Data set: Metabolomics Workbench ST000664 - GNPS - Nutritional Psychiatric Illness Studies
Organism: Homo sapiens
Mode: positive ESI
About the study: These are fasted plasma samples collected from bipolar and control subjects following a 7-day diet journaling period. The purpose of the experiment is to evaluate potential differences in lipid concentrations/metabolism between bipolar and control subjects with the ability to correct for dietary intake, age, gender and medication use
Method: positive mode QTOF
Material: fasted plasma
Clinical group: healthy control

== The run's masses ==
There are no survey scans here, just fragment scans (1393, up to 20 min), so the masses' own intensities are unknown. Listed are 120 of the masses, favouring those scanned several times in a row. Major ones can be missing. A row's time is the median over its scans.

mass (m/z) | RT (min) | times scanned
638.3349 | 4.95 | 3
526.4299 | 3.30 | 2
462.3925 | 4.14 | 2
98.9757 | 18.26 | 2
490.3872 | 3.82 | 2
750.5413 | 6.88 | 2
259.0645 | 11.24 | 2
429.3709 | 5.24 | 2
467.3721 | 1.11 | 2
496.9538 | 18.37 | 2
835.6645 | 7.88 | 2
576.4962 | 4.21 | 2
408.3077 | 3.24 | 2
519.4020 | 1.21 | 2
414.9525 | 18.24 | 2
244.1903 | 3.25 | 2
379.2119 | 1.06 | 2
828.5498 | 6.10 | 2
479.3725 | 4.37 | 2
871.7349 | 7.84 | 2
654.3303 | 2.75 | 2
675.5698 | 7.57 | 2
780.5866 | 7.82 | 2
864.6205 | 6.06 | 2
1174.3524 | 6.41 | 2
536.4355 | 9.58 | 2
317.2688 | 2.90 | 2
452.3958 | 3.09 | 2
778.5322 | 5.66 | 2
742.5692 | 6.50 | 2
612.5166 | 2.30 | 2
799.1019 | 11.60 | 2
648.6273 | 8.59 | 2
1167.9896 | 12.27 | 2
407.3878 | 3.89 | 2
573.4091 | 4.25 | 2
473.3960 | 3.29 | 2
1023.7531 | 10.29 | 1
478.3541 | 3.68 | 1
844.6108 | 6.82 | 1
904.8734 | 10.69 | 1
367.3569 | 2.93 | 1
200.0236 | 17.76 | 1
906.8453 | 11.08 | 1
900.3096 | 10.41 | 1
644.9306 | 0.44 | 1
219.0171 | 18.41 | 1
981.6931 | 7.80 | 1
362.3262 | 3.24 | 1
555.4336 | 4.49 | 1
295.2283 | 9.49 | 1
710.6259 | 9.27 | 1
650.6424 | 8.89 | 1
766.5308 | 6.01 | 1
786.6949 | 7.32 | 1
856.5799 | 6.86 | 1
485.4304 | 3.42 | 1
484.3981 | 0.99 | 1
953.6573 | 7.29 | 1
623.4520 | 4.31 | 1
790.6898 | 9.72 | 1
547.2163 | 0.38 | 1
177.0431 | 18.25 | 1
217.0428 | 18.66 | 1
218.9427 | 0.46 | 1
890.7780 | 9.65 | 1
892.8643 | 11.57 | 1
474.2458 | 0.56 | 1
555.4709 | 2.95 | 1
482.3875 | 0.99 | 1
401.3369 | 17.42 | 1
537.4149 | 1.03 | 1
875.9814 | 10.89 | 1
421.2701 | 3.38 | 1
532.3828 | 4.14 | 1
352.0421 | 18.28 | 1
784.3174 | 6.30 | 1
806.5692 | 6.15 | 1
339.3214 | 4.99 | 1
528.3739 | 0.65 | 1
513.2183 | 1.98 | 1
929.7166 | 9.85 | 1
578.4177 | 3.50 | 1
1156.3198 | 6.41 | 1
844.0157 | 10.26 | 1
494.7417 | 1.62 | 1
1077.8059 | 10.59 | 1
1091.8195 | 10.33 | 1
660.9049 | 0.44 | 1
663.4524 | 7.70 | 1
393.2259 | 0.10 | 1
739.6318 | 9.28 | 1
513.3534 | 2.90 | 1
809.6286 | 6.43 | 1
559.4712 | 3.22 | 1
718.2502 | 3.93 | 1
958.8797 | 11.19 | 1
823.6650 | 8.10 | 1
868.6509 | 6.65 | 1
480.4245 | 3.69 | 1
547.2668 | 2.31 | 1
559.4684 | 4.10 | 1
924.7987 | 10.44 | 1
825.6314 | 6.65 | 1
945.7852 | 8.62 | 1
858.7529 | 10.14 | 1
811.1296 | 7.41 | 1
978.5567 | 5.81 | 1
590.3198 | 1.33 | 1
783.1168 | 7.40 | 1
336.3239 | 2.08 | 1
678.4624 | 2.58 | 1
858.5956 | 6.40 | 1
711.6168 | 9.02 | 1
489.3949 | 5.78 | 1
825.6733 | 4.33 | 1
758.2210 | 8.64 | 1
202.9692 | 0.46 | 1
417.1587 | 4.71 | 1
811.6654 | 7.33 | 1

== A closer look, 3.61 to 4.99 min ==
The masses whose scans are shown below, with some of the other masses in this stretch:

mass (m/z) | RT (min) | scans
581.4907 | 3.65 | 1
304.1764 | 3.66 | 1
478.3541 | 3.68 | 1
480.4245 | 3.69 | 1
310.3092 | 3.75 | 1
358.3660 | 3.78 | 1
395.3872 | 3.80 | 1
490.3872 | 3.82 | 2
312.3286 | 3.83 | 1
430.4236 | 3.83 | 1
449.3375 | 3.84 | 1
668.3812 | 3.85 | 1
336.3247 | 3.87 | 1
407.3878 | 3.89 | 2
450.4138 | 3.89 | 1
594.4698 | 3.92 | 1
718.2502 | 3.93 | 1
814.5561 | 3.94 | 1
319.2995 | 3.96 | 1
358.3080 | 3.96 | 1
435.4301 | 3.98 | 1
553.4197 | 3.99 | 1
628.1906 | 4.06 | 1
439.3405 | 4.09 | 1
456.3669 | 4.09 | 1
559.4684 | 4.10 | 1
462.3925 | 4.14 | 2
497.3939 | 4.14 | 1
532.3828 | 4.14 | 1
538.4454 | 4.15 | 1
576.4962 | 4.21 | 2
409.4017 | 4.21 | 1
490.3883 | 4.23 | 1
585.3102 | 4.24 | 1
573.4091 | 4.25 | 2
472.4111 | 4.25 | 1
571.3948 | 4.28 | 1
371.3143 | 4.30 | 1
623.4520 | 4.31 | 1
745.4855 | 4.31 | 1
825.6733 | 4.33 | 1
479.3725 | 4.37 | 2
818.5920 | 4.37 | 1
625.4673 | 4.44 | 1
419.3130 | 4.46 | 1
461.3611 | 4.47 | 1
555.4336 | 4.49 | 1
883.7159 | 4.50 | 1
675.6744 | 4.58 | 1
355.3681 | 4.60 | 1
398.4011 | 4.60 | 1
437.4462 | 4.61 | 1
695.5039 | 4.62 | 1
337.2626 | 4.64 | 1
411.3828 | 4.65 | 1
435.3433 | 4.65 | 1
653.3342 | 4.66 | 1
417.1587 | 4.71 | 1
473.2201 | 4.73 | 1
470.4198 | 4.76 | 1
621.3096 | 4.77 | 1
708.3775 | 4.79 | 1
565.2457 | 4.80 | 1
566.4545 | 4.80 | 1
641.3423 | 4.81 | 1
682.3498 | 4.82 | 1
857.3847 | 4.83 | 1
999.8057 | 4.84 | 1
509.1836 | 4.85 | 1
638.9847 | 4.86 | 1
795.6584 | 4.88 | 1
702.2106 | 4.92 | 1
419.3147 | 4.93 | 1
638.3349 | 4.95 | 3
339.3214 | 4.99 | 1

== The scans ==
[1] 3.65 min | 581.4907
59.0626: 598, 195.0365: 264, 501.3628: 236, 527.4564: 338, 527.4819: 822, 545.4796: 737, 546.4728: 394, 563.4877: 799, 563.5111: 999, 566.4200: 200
Ion formula probably C39H65O3+.

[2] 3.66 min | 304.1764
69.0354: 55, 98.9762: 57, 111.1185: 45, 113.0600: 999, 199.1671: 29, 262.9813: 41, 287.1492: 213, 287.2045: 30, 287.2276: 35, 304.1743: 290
Ion formula probably C14H26NO6+. This scan alone may not settle the call. Estimated probability 0.55.
Peak formulas, by exact mass: m/z 304.1743 precursor; m/z 287.1492 C14H23O6+ (NH3 lost); m/z 113.0600 C6H9O2+ (C8H17NO4 lost)

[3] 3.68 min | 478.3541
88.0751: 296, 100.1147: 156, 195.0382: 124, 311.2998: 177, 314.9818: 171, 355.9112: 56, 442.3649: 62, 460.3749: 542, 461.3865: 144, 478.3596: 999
By mass alone: 88.0751 C4H10NO+.

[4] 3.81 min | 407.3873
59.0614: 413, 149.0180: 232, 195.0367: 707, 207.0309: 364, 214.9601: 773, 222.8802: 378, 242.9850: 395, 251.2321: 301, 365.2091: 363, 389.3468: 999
By mass alone: 59.0614 C2H7N2+.

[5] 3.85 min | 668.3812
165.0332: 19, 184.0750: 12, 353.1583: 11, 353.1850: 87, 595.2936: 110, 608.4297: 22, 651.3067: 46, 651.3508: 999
Candidate ion formulas, none certain: C35H60NO7P2+ 0.15.

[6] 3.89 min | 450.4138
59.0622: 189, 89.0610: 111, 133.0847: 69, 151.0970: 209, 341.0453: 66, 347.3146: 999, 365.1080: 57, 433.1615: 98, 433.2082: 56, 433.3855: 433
C25H56NO5+; most likely C25H52O5 as [M+NH4]+. No structure assigned. This scan alone may not settle the call. Estimated probability 0.75.
Peak formulas, by exact mass: m/z 347.3146 C20H43O4+ (C5H13NO lost); m/z 151.0970 C6H15O4+

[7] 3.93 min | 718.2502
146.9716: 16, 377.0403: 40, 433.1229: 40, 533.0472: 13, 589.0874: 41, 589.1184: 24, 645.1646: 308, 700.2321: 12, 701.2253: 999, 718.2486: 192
Candidate ion formulas, none certain: C34H42FN3O11P+ 0.11. Precursor loses NH3 to 701.2253.

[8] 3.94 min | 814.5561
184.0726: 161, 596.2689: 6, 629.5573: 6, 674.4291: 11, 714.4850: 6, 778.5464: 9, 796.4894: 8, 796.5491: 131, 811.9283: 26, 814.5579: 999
Ion formula probably C44H81NO10P+. Estimated probability 0.83.
Peak formulas, by exact mass: m/z 814.5579 precursor; m/z 796.5491 C44H79NO9P+ (H2O lost)

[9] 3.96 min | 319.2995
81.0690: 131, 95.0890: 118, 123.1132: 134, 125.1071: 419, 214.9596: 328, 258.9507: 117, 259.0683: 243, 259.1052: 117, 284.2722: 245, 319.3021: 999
Ion formula probably C22H39O+. This scan alone may not settle the call.

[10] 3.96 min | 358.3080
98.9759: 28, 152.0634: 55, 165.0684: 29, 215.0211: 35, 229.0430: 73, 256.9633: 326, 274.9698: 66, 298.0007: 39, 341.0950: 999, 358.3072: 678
The ion is C22H41NNaO+. This ion alone may not settle the call. Much of the strong signal is not assigned to this ion.

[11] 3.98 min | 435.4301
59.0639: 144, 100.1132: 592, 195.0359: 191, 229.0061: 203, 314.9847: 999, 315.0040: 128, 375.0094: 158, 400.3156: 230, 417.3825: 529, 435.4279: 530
Ion formula probably C28H55N2O+. This scan alone may not settle the call.

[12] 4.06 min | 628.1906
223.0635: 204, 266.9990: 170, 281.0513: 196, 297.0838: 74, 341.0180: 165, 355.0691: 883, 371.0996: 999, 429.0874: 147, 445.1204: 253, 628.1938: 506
Candidate ion formulas, none certain: C33H30N3O10+ 0.13.

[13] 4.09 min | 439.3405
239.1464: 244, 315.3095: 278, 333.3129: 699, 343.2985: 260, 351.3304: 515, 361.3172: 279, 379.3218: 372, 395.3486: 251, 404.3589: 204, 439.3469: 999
Precursor loses C2H4O2 to 379.3218.

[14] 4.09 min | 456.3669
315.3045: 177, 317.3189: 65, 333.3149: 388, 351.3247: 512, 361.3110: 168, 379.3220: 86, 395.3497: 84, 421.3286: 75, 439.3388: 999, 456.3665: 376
C26H50NO5+; most likely C26H46O5 as [M+NH4]+. No structure assigned. Estimated probability 0.99.
Peak formulas, by exact mass: m/z 456.3665 precursor; m/z 379.3220 C24H43O3+ (C2H7NO2 lost); m/z 361.3110 C24H41O2+; m/z 351.3247 C23H43O2+ (C3H7NO3 lost); m/z 333.3149 C23H41O+ (C3H9NO4 lost); m/z 315.3045 C23H39+
Candidates for C26H46O5 [M+NH4]+, with the chance of each: CCCCCCCCCCCCCCCCCC=C1CC(CO)(COC(C)=O)OC1=O (46%); something else (54%)

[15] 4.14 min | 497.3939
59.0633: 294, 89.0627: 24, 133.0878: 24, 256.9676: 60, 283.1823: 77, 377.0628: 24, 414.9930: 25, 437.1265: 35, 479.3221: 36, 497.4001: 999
Ion formula probably C28H53N2O5+. This ion alone may not settle the call.

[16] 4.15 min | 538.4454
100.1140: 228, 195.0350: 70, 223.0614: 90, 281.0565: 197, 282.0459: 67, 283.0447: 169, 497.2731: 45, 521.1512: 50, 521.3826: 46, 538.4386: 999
Unknown.

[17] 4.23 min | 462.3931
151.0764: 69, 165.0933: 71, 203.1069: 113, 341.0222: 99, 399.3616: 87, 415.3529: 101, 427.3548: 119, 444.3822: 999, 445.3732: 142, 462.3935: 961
Ion formula probably C29H52NO3+. This scan alone may not settle the call. Estimated probability 0.78.
Peak formulas, by exact mass: m/z 462.3935 precursor; m/z 444.3822 C29H50NO2+ (H2O lost); m/z 399.3616 C28H47O+ (CH5NO2 lost); m/z 203.1069 C13H15O2+; m/z 151.0764 C9H11O2+

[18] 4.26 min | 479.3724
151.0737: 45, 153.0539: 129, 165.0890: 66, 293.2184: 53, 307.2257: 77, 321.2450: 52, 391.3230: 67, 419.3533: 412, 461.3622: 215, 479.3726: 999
Ion formula probably C29H51O5+. This scan alone may not settle the call. Estimated probability 0.85.
Peak formulas, by exact mass: m/z 479.3726 precursor; m/z 461.3622 C29H49O4+ (H2O lost); m/z 419.3533 C27H47O3+ (C2H4O2 lost); m/z 391.3230 C25H43O3+ (C4H8O2 lost); m/z 321.2450 C20H33O3+ (C9H18O2 lost)

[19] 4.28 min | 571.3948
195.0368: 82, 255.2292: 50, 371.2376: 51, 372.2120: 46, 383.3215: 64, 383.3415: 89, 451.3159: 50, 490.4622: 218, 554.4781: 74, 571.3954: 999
Ion formula probably C33H56NaO6+. This ion alone may not settle the call.

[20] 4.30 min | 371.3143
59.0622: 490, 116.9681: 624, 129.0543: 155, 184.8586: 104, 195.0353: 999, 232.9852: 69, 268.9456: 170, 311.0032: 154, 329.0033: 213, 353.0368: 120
The ion is C22H43O4+. This scan alone may not settle the call. Much of the strong signal is not assigned to this ion.

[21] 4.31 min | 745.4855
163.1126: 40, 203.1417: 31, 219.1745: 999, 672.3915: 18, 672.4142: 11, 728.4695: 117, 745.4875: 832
Tentatively CC(C)(C)c1cc(Cn2c(=O)n(Cc3cc(C(C)(C)C)c(O)c(C(C)(C)C)c3)c(=O)n(Cc3cc(C(C)(C)C)c(O)c(C(C)(C)C)c3)c2=O)ccc1O (C44H61N3O6, [M+NH4]+). Estimated probability 0.67.
Peak formulas, by exact mass: m/z 745.4875 precursor; m/z 728.4695 C44H62N3O6+ (NH3 lost); m/z 219.1745 C15H23O+
Candidates for C44H61N3O6 [M+NH4]+, with the chance of each: CC(C)(C)c1cc(Cn2c(=O)n(Cc3cc(C(C)(C)C)c(O)c(C(C)(C)C)c3)c(=O)n(Cc3cc(C(C)(C)C)c(O)c(C(C)(C)C)c3)c2=O)ccc1O (67%); something else (33%)

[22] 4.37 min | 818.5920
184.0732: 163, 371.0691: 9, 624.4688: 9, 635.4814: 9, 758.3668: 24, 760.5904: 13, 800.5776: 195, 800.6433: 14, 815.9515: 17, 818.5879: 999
A weak lead: PC 36:2;O2, C44H84NO10P, [M+H]+. This scan alone may not settle the call. Estimated probability 0.60.
Peak formulas, by exact mass: m/z 818.5879 precursor; m/z 800.5776 C44H83NO9P+ (H2O lost); m/z 760.5904 C42H83NO8P+ (C2H2O2 lost); m/z 184.0732 C5H15NO4P+

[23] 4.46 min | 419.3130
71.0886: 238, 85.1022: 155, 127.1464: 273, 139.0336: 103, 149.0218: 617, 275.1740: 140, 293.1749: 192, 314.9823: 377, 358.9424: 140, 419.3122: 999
By mass alone: 85.1022 C6H13+.

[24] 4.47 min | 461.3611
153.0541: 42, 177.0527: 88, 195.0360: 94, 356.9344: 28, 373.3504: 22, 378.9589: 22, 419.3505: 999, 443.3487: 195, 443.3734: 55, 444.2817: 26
Ion formula probably C29H49O4+. This scan alone may not settle the call.

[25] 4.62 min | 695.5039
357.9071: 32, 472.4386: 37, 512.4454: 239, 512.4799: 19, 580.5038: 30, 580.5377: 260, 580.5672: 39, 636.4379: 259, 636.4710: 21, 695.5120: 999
The ion is C37H73N2NaO6P+. Estimated probability 0.98.
Peak formulas, by exact mass: m/z 695.5120 precursor; m/z 636.4710 C35H68NNaO5P+ (C2H5NO lost); m/z 636.4379 C34H64NNaO6P+ (C3H9N lost); m/z 512.4799 C33H63NNaO+ (C4H10NO5P lost)

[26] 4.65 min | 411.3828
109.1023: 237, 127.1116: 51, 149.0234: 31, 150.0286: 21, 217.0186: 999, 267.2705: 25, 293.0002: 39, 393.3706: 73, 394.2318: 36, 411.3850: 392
Ion formula probably C26H51O3+. Much of the strong signal is not assigned to this ion.

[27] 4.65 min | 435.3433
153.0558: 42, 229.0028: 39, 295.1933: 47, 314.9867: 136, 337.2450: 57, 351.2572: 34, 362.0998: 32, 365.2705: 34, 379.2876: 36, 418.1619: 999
Ion formula probably C27H47O4+. This scan alone may not settle the call. Much of the strong signal is not assigned to this ion.

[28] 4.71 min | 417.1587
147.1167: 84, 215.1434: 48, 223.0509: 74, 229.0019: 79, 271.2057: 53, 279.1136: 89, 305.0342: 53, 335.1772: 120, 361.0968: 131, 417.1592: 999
C19H31O6P2+; most likely C19H30O6P2 as [M+H]+. No structure assigned. Estimated probability 0.87.
Peak formulas, by exact mass: m/z 417.1592 precursor; m/z 361.0968 C15H23O6P2+ (C4H8 lost); m/z 335.1772 C19H28O3P+ (H3O3P lost); m/z 305.0342 C11H15O6P2+ (C8H16 lost); m/z 229.0019 C5H11O6P2+ (C14H20 lost); m/z 223.0509 C4H17O6P2+ (C15H14 lost); m/z 215.1434 C15H19O+; m/z 147.1167 C11H15+
Candidates for C19H30O6P2 [M+H]+, with the chance of each: CC(C)(C)c1ccc(OP2OCC3(COP(O)OC3)CO2)c(C(C)(C)C)c1 (49%); something else (51%)

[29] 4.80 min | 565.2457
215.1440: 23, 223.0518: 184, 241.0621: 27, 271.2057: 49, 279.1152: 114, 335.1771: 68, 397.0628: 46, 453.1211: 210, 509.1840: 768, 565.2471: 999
Ion formula probably C29H43O7P2+. Estimated probability 0.58.
Peak formulas, by exact mass: m/z 565.2471 precursor; m/z 509.1840 C25H35O7P2+ (C4H8 lost); m/z 397.0628 C17H19O7P2+ (C12H24 lost); m/z 279.1152 C15H20O3P+; m/z 271.2057 C19H27O+; m/z 223.0518 C11H12O3P+

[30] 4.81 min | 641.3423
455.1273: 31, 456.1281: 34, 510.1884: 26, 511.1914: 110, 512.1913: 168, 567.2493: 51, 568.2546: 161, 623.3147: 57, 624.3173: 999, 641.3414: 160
Candidate ion formulas, none certain: C35H49N2O9+ 0.17. Precursor loses NH3 to 624.3173.

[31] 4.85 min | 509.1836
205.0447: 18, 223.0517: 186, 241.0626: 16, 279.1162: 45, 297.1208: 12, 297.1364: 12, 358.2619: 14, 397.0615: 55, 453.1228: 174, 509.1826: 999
Reads as metal adduct ion. Estimated probability 0.66.

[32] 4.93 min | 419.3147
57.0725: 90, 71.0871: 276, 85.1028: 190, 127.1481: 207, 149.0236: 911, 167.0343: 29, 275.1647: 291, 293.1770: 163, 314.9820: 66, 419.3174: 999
Tentatively Diisononyl phthalate, CC(C)CCCCCCOC(=O)c1ccccc1C(=O)OCCCCCCC(C)C or a related isomer (C26H42O4, [M+H]+). Estimated probability 0.60.
Peak formulas, by exact mass: m/z 419.3174 precursor; m/z 293.1770 C17H25O4+ (C9H18 lost); m/z 275.1647 C17H23O3+ (C9H20O lost); m/z 149.0236 C8H5O3+; m/z 127.1481 C9H19+

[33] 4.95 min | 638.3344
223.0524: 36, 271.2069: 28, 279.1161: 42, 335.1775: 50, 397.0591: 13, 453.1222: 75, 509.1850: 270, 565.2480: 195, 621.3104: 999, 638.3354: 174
Ion formula probably C33H54NO7P2+. Estimated probability 0.59.
Peak formulas, by exact mass: m/z 638.3354 precursor; m/z 621.3104 C33H51O7P2+ (NH3 lost); m/z 565.2480 C29H43O7P2+ (C4H11N lost); m/z 509.1850 C25H35O7P2+ (C8H19N lost); m/z 453.1222 C21H27O7P2+ (C12H27N lost)
Candidates for C33H50O7P2 [M+NH4]+, with the chance of each: CC(C)(C)c1ccc(OP2OCC3(CO2)COP(=O)(Oc2ccc(C(C)(C)C)cc2C(C)(C)C)OC3)c(C(C)(C)C)c1 (39%); something else (61%)

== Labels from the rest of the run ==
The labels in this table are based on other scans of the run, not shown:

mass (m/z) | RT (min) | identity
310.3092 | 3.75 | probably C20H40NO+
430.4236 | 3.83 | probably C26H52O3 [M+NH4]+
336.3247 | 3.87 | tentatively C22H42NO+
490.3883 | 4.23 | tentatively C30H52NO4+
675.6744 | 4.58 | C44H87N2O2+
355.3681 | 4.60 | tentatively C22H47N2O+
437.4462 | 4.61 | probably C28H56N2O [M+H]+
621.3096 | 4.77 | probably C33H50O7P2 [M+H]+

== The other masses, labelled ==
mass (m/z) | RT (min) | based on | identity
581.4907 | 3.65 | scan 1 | tentatively C39H65O3+
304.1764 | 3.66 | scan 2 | tentatively C14H26NO6+
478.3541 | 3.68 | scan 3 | not assigned
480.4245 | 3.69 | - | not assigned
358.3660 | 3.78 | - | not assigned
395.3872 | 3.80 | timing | probably [M+H-H2O]+ of the molecule that gives 430.4236 (C26H52O3)
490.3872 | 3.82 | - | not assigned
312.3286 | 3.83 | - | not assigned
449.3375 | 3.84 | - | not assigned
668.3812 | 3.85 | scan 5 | not assigned
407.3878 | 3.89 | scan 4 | not assigned
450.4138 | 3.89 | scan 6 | probably C25H52O5 [M+NH4]+
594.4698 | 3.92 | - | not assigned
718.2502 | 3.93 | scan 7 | not assigned
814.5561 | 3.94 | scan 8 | tentatively C44H81NO10P+
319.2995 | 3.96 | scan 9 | tentatively C22H39O+
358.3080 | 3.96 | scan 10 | probably C22H41NNaO+ (the spectrum may be mixed)
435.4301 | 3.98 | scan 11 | tentatively C28H55N2O+
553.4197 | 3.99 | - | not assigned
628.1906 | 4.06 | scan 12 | not assigned
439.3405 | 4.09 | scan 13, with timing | probably [M+H]+ of the molecule that gives 456.3669 (C26H46O5)
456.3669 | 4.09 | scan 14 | probably C26H46O5 [M+NH4]+
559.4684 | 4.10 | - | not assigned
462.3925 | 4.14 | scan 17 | tentatively C29H52NO3+
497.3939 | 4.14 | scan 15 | tentatively C28H53N2O5+
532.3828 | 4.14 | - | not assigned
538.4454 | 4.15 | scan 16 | not assigned
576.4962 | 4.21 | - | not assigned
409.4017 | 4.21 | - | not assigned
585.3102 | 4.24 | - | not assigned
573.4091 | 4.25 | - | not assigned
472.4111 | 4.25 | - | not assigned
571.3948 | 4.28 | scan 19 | tentatively C33H56NaO6+
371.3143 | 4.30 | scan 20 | probably C22H43O4+ (the spectrum may be mixed)
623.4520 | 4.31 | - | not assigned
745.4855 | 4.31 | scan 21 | tentatively CC(C)(C)c1cc(Cn2c(=O)n(Cc3cc(C(C)(C)C)c(O)c(C(C)(C)C)c3)c(=O)n(Cc3cc(C(C)(C)C)c(O)c(C(C)(C)C)c3)c2=O)ccc1O, C44H61N3O6 [M+NH4]+, usually a lab contaminant
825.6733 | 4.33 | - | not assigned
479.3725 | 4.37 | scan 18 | tentatively C29H51O5+
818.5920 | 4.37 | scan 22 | tentatively PC 36:2;O2, C44H84NO10P [M+H]+
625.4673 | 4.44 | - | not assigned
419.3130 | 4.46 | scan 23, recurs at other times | not assigned (perhaps background, or a peak's tail)
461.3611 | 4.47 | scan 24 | tentatively C29H49O4+
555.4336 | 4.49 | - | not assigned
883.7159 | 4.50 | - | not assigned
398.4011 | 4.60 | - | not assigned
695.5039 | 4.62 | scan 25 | C37H73N2NaO6P+
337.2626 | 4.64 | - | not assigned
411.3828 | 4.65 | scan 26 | tentatively C26H51O3+ (the spectrum may be mixed)
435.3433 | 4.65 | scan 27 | tentatively C27H47O4+ (the spectrum may be mixed)
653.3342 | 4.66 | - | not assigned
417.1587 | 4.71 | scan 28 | probably C19H30O6P2 [M+H]+
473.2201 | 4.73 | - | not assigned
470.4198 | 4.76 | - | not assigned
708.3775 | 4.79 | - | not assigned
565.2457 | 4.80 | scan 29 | tentatively C29H43O7P2+
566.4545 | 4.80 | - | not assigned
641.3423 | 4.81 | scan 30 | not assigned
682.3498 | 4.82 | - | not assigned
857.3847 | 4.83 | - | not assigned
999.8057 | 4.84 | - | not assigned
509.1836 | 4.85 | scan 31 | probably a metal adduct ion
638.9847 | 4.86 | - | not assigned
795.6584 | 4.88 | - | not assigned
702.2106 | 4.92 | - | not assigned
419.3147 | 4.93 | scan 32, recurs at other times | tentatively Diisononyl phthalate or an isomer, C26H42O4 [M+H]+, usually a lab contaminant (perhaps background, or a peak's tail)
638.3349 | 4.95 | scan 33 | tentatively C33H54NO7P2+
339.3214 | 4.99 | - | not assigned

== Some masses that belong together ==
- At 3.83 min, 2 masses probably come from one molecule, C26H52O3: 430.4236 [M+NH4]+ and 395.3872 [M+H-H2O]+.
- At 4.09 min, 2 masses probably come from one molecule, C26H46O5: 456.3669 [M+NH4]+ and 439.3405 [M+H]+.